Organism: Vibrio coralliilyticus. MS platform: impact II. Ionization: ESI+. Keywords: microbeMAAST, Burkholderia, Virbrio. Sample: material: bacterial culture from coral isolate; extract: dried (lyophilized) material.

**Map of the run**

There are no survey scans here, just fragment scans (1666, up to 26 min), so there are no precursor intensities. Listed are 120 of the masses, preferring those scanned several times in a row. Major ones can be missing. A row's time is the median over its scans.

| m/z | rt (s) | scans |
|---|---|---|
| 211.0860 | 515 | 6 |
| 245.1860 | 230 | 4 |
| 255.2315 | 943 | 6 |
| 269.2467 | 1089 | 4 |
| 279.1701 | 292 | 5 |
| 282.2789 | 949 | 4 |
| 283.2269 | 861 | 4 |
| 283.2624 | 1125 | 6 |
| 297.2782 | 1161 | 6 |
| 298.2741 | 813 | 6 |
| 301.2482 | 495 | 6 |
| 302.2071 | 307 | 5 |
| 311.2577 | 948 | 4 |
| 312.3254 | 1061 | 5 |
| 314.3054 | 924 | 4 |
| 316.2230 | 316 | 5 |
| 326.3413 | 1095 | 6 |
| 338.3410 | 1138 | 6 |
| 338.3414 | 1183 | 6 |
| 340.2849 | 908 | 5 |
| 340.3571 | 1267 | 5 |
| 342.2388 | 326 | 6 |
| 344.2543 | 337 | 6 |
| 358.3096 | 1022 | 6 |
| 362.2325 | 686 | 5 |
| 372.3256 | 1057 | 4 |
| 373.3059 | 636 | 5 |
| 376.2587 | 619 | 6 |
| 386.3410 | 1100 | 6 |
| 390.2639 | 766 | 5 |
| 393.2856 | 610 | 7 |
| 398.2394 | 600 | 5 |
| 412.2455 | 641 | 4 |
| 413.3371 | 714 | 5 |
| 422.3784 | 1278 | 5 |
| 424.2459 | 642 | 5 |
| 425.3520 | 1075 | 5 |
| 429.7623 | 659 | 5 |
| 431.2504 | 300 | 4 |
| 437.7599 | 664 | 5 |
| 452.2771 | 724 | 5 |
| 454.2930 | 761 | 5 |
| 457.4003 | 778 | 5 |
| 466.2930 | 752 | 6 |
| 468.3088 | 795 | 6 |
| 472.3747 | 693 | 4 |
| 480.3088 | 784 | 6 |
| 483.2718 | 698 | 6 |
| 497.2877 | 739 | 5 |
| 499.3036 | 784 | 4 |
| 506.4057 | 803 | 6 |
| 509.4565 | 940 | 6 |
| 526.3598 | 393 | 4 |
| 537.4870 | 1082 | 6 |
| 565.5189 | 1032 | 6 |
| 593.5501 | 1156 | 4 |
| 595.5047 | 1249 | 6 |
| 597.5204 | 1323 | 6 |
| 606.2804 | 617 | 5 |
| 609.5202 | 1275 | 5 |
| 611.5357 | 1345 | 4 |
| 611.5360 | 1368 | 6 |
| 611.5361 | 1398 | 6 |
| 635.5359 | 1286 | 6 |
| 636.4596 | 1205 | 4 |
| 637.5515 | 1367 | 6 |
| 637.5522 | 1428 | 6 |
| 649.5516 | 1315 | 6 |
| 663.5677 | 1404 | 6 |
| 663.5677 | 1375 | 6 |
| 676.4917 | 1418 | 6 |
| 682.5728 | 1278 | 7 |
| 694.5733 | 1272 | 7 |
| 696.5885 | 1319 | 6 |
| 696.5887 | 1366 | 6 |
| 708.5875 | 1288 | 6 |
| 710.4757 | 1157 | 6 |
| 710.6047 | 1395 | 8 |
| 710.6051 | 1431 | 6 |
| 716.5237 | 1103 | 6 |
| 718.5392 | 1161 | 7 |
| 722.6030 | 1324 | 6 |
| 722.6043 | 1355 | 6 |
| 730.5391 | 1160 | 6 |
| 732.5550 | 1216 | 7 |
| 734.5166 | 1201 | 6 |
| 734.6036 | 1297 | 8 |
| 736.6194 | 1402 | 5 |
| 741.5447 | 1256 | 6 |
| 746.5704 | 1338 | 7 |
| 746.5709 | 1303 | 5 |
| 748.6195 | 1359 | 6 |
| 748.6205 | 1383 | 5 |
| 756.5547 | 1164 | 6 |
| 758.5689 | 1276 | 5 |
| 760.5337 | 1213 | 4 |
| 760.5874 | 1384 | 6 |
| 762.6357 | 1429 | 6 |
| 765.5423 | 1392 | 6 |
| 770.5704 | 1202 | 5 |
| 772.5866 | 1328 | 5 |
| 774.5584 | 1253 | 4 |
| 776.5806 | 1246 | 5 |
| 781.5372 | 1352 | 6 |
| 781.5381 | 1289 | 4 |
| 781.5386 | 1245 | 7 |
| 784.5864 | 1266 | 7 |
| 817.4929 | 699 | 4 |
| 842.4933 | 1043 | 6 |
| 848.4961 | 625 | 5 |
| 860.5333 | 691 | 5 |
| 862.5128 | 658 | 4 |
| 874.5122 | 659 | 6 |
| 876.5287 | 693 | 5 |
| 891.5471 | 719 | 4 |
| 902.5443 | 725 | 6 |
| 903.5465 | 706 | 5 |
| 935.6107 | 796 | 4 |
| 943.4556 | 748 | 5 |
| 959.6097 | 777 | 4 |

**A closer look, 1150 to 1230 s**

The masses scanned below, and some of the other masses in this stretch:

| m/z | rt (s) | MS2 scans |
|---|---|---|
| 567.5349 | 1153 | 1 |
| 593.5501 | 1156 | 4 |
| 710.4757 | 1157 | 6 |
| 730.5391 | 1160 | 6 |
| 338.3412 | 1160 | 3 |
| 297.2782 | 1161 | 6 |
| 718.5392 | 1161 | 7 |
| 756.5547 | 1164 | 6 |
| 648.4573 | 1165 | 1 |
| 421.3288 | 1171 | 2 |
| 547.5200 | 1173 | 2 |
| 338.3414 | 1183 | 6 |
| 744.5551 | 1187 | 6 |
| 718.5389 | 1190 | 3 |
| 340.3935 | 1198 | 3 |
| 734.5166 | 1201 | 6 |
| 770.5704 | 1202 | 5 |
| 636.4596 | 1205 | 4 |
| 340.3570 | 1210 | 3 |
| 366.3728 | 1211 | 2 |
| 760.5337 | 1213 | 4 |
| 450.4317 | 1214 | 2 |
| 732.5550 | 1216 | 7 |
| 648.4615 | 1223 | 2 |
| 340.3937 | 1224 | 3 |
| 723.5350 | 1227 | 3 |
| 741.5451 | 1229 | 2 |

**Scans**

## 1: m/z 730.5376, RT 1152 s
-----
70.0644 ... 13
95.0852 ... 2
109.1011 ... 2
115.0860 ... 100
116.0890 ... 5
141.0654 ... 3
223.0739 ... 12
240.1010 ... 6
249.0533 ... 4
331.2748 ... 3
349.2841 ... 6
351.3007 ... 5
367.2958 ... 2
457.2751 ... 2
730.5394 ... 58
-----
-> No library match. No formula scored well. Low-mass fragments fit 115.0860 C5H11N2O+, 70.0644 C4H8N+.

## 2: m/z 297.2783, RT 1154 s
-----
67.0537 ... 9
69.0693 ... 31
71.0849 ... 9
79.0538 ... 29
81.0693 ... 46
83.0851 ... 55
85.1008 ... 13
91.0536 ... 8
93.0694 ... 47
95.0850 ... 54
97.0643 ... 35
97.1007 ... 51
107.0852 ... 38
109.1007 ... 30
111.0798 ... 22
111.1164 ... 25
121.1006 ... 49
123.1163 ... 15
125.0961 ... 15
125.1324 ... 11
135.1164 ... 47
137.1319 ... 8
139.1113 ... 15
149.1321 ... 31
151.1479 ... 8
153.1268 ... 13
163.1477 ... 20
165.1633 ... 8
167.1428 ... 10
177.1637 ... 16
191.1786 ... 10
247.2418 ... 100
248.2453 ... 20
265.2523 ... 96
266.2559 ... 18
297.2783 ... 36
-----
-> The ion is C19H37O2+. Class: Fatty Acyls.
Peak formulas, by exact mass: m/z 67.0537 C5H7+ | m/z 69.0693 C5H9+ | m/z 71.0849 C5H11+ | m/z 79.0538 C6H7+ | m/z 81.0693 C6H9+ | m/z 83.0851 C6H11+ | m/z 85.1008 C6H13+ | m/z 91.0536 C7H7+ | m/z 93.0694 C7H9+ | m/z 95.0850 C7H11+ | m/z 97.0643 C6H9O+ | m/z 97.1007 C7H13+ | m/z 107.0852 C8H11+ | m/z 109.1007 C8H13+ (C11H24O2 lost) | m/z 111.0798 C7H11O+ (C12H26O lost) | m/z 111.1164 C8H15+ (C11H22O2 lost) | m/z 121.1006 C9H13+ | m/z 123.1163 C9H15+ (C10H22O2 lost) | m/z 125.0961 C8H13O+ (C11H24O lost) | m/z 125.1324 C9H17+ (C10H20O2 lost) | m/z 135.1164 C10H15+ | m/z 137.1319 C10H17+ (C9H20O2 lost) | m/z 139.1113 C9H15O+ (C10H22O lost) | m/z 149.1321 C11H17+ | m/z 151.1479 C11H19+ (C8H18O2 lost) | m/z 153.1268 C10H17O+ (C9H20O lost) | m/z 163.1477 C12H19+ | m/z 165.1633 C12H21+ (C7H16O2 lost) | m/z 167.1428 C11H19O+ (C8H18O lost) | m/z 247.2418 C18H31+ | m/z 265.2523 C18H33O+ (CH4O lost) | m/z 297.2783 C19H37O2+ (precursor)

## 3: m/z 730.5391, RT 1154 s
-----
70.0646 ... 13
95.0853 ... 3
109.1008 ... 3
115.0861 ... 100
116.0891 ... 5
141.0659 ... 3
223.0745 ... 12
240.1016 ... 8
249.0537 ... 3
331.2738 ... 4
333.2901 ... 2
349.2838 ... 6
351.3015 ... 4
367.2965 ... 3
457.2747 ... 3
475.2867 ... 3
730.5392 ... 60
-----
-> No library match. No formula scored well. Low-mass fragments fit 115.0861 C5H11N2O+, 70.0646 C4H8N+.

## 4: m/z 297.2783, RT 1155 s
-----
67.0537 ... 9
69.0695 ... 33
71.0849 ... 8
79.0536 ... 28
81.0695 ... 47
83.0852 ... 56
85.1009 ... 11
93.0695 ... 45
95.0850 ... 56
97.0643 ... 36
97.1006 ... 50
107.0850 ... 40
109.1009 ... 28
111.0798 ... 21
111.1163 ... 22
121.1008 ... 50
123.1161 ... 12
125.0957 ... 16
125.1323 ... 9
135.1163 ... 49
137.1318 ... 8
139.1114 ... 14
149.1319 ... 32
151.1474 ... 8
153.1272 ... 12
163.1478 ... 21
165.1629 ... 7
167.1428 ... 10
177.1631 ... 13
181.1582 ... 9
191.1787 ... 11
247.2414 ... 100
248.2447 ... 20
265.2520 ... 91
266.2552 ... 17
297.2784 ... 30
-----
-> The ion is C19H37O2+. Class: Fatty Acyls.
Peak formulas, by exact mass: m/z 67.0537 C5H7+ | m/z 69.0695 C5H9+ | m/z 71.0849 C5H11+ | m/z 79.0536 C6H7+ | m/z 81.0695 C6H9+ | m/z 83.0852 C6H11+ | m/z 85.1009 C6H13+ | m/z 93.0695 C7H9+ | m/z 95.0850 C7H11+ | m/z 97.0643 C6H9O+ | m/z 97.1006 C7H13+ | m/z 107.0850 C8H11+ | m/z 109.1009 C8H13+ (C11H24O2 lost) | m/z 111.0798 C7H11O+ (C12H26O lost) | m/z 111.1163 C8H15+ (C11H22O2 lost) | m/z 121.1008 C9H13+ | m/z 123.1161 C9H15+ (C10H22O2 lost) | m/z 125.0957 C8H13O+ (C11H24O lost) | m/z 125.1323 C9H17+ (C10H20O2 lost) | m/z 135.1163 C10H15+ | m/z 137.1318 C10H17+ (C9H20O2 lost) | m/z 139.1114 C9H15O+ (C10H22O lost) | m/z 149.1319 C11H17+ | m/z 151.1474 C11H19+ (C8H18O2 lost) | m/z 153.1272 C10H17O+ (C9H20O lost) | m/z 163.1478 C12H19+ | m/z 165.1629 C12H21+ (C7H16O2 lost) | m/z 167.1428 C11H19O+ (C8H18O lost) | m/z 181.1582 C12H21O+ (C7H16O lost) | m/z 247.2414 C18H31+ | m/z 265.2520 C18H33O+ (CH4O lost) | m/z 297.2784 C19H37O2+ (precursor)

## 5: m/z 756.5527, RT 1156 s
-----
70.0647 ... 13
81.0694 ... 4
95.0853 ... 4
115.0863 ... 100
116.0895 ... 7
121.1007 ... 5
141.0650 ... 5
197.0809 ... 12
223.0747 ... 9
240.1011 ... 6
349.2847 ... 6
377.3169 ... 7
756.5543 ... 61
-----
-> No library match. No formula scored well. Low-mass fragments fit 141.0650 C6H9N2O2+, 115.0863 C5H11N2O+, 70.0647 C4H8N+.

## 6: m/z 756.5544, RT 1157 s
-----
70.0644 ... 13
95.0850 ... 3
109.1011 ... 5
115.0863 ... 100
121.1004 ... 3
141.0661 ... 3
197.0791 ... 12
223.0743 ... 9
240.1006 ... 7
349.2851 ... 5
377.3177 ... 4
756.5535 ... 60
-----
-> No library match. No formula scored well. Low-mass fragments fit 115.0863 C5H11N2O+, 70.0644 C4H8N+.

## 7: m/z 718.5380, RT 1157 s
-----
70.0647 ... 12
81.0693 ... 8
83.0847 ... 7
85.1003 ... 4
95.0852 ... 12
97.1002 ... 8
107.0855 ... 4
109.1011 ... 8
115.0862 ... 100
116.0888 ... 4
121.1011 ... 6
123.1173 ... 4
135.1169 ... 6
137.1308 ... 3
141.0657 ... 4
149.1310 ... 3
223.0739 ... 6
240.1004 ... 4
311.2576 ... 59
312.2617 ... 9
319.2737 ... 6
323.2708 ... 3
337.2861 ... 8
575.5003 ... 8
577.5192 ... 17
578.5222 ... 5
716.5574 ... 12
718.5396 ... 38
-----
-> The ion is C39H77NO8P+.

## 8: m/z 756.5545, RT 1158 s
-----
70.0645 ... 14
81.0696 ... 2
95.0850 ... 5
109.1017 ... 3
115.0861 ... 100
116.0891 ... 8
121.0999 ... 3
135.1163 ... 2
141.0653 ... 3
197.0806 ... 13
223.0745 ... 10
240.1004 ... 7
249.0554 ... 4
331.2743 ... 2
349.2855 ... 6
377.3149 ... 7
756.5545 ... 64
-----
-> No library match. No formula scored well. Low-mass fragments fit 115.0861 C5H11N2O+, 70.0645 C4H8N+.

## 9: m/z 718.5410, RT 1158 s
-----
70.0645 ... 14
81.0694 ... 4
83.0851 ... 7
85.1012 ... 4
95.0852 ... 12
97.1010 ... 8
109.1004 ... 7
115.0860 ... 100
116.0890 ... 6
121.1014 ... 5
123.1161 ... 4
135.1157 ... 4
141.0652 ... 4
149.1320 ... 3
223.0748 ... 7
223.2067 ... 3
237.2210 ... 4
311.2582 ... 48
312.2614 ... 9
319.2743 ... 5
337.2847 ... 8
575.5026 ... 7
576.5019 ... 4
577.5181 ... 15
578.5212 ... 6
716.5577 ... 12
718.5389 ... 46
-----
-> Best ion formula, uncertain: C39H77NO8P+. A better scan would help confirm this.

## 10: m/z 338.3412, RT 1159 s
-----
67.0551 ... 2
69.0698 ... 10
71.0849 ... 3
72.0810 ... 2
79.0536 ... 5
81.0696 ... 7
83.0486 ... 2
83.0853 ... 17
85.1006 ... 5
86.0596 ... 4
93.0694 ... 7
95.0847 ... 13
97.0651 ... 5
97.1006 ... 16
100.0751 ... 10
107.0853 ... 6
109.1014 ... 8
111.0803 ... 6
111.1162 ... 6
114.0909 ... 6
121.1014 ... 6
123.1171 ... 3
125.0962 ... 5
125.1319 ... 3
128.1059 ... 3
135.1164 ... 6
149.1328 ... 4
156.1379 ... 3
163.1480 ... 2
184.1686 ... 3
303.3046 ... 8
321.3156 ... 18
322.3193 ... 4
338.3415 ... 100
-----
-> Likely formula C22H43NO ([M+H]+, ion C22H44NO+). Class: Fatty Acyls.
Peak formulas, by exact mass: m/z 69.0698 C5H9+ | m/z 71.0849 C5H11+ | m/z 72.0810 C4H10N+ | m/z 79.0536 C6H7+ | m/z 81.0696 C6H9+ | m/z 83.0486 C5H7O+ | m/z 83.0853 C6H11+ | m/z 85.1006 C6H13+ | m/z 86.0596 C4H8NO+ | m/z 93.0694 C7H9+ | m/z 95.0847 C7H11+ | m/z 97.0651 C6H9O+ | m/z 97.1006 C7H13+ | m/z 100.0751 C5H10NO+ | m/z 107.0853 C8H11+ | m/z 109.1014 C8H13+ | m/z 111.0803 C7H11O+ | m/z 111.1162 C8H15+ | m/z 114.0909 C6H12NO+ | m/z 121.1014 C9H13+ | m/z 123.1171 C9H15+ | m/z 125.0962 C8H13O+ | m/z 125.1319 C9H17+ | m/z 128.1059 C7H14NO+ | m/z 135.1164 C10H15+ | m/z 149.1328 C11H17+ | m/z 156.1379 C9H18NO+ (C13H26 lost) | m/z 163.1480 C12H19+ | m/z 184.1686 C11H22NO+ (C11H22 lost) | m/z 303.3046 C22H39+ (H2O + NH3 lost) | m/z 321.3156 C22H41O+ (NH3 lost) | m/z 338.3415 C22H44NO+ (precursor)

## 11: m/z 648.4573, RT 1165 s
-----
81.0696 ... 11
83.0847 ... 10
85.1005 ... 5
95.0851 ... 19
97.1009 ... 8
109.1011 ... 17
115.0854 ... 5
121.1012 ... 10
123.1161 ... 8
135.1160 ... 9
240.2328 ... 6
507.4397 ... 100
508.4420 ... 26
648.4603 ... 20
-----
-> Level 3: PE 29:1 | C34H66NO8P | [M+H]+. Only the total of carbons and double bonds is known.
Peak formulas, by exact mass: m/z 81.0696 C6H9+ | m/z 83.0847 C6H11+ | m/z 85.1005 C6H13+ | m/z 95.0851 C7H11+ | m/z 97.1009 C7H13+ | m/z 109.1011 C8H13+ | m/z 121.1012 C9H13+ | m/z 123.1161 C9H15+ | m/z 135.1160 C10H15+ | m/z 507.4397 C32H59O4+ (C2H8NO4P lost) | m/z 648.4603 C34H67NO8P+ (precursor)

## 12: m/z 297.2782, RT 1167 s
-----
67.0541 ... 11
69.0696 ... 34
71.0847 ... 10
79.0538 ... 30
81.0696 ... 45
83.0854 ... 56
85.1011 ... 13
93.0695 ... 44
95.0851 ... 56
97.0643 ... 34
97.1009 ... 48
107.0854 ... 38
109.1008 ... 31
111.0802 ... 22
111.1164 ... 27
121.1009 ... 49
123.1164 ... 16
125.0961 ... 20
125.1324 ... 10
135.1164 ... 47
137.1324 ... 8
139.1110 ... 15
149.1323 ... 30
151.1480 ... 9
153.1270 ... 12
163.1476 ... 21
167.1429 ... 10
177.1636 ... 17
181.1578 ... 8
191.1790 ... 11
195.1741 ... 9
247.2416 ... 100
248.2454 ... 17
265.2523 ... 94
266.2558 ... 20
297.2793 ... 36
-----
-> The ion is C19H37O2+. Class: Fatty Acyls.
Peak formulas, by exact mass: m/z 67.0541 C5H7+ | m/z 69.0696 C5H9+ | m/z 71.0847 C5H11+ | m/z 79.0538 C6H7+ | m/z 81.0696 C6H9+ | m/z 83.0854 C6H11+ | m/z 85.1011 C6H13+ | m/z 93.0695 C7H9+ | m/z 95.0851 C7H11+ | m/z 97.0643 C6H9O+ | m/z 97.1009 C7H13+ | m/z 107.0854 C8H11+ | m/z 109.1008 C8H13+ (C11H24O2 lost) | m/z 111.0802 C7H11O+ (C12H26O lost) | m/z 111.1164 C8H15+ (C11H22O2 lost) | m/z 121.1009 C9H13+ | m/z 123.1164 C9H15+ (C10H22O2 lost) | m/z 125.0961 C8H13O+ (C11H24O lost) | m/z 125.1324 C9H17+ (C10H20O2 lost) | m/z 135.1164 C10H15+ | m/z 137.1324 C10H17+ (C9H20O2 lost) | m/z 139.1110 C9H15O+ (C10H22O lost) | m/z 149.1323 C11H17+ | m/z 151.1480 C11H19+ (C8H18O2 lost) | m/z 153.1270 C10H17O+ (C9H20O lost) | m/z 163.1476 C12H19+ | m/z 167.1429 C11H19O+ (C8H18O lost) | m/z 181.1578 C12H21O+ (C7H16O lost) | m/z 195.1741 C13H23O+ (C6H14O lost) | m/z 247.2416 C18H31+ | m/z 265.2523 C18H33O+ (CH4O lost) | m/z 297.2793 C19H37O2+ (precursor)

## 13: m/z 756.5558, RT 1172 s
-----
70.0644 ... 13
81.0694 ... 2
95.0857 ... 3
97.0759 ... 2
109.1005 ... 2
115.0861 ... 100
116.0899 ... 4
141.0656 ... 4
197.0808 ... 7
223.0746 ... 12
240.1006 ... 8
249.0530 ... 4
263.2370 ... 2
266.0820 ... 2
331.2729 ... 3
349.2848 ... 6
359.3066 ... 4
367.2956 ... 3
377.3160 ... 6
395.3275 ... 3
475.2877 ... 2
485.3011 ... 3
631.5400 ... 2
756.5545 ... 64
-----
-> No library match. No formula scored well. Low-mass fragments fit 115.0861 C5H11N2O+, 70.0644 C4H8N+.

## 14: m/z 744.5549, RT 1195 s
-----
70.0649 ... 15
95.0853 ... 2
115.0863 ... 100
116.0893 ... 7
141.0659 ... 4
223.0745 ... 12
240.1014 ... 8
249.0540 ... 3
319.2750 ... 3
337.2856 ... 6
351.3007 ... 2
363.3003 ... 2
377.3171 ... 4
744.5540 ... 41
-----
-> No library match. No formula scored well. Low-mass fragments fit 115.0863 C5H11N2O+, 70.0649 C4H8N+.

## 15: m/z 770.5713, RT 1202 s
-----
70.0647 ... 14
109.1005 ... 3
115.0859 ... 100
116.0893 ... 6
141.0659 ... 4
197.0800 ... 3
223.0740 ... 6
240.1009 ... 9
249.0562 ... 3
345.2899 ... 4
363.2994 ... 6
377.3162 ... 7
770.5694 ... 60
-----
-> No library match. No formula scored well. Low-mass fragments fit 115.0859 C5H11N2O+, 70.0647 C4H8N+.

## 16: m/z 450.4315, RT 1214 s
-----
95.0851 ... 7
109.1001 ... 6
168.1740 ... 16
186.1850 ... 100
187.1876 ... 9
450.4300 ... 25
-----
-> The ion is C29H56NO2+. A better scan would help confirm this.
Peak formulas, by exact mass: m/z 95.0851 C7H11+ | m/z 109.1001 C8H13+ | m/z 168.1740 C11H22N+ | m/z 186.1850 C11H24NO+ | m/z 450.4300 C29H56NO2+ (precursor)

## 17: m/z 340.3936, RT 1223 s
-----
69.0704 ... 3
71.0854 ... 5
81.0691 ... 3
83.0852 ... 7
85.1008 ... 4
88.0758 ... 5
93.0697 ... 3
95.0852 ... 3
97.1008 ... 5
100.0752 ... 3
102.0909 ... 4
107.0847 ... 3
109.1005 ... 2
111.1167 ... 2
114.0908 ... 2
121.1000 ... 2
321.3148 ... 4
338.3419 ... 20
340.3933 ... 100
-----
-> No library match. No formula scored well. Low-mass fragments fit 121.1000 C9H13+, 111.1167 C8H15+, 109.1005 C8H13+, 107.0847 C8H11+, 102.0909 C5H12NO+, 97.1008 C7H13+, 95.0852 C7H11+, 93.0697 C7H9+, 88.0758 C4H10NO+, 85.1008 C6H13+, 83.0852 C6H11+, 81.0691 C6H9+, 71.0854 C5H11+, 69.0704 C5H9+.

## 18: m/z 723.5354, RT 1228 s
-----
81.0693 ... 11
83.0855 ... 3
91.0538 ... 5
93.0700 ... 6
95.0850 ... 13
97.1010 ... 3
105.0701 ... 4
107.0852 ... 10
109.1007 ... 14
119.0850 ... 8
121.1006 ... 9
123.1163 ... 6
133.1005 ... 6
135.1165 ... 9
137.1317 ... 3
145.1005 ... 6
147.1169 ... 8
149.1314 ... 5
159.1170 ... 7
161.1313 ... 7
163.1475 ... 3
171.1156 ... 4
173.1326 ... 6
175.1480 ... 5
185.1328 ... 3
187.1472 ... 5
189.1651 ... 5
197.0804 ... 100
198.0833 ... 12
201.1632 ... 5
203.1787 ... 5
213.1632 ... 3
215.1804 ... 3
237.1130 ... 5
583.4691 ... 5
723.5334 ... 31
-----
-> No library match. Tentative formulas, best first: C37H75N2O11+ 0.10. Low-mass fragments fit 173.1326 C13H17+, 161.1313 C12H17+, 159.1170 C12H15+, 149.1314 C11H17+, 147.1169 C11H15+, 145.1005 C11H13+, 135.1165 C10H15+, 133.1005 C10H13+, 123.1163 C9H15+, 121.1006 C9H13+, 119.0850 C9H11+, 109.1007 C8H13+, 107.0852 C8H11+, 95.0850 C7H11+, 93.0700 C7H9+, 81.0693 C6H9+.

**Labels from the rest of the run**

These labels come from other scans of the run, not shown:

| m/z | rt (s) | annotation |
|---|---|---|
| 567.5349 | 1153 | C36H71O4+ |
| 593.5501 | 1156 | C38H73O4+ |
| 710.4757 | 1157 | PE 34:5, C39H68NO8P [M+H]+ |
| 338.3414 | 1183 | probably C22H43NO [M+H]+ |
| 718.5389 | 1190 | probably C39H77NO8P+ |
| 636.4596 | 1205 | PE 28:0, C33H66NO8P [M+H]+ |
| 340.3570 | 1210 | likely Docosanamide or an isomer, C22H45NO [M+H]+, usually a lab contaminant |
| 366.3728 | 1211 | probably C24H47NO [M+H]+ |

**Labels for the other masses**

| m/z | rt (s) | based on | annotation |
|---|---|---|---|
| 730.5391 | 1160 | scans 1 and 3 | unknown |
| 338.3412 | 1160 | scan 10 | probably C22H43NO [M+H]+ |
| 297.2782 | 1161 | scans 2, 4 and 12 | C19H37O2+ |
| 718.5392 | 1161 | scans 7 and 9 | probably C39H77NO8P+ |
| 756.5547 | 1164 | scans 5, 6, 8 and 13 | unknown |
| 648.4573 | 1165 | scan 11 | PE 29:1, C34H66NO8P [M+H]+ |
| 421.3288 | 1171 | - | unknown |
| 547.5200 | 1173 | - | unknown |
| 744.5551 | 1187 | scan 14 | unknown |
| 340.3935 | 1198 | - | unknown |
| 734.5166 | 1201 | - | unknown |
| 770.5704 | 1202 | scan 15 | unknown |
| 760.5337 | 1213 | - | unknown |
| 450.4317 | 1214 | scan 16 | probably C29H56NO2+ |
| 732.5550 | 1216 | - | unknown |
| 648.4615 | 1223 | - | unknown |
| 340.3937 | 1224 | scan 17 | unknown |
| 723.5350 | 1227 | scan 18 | unknown |
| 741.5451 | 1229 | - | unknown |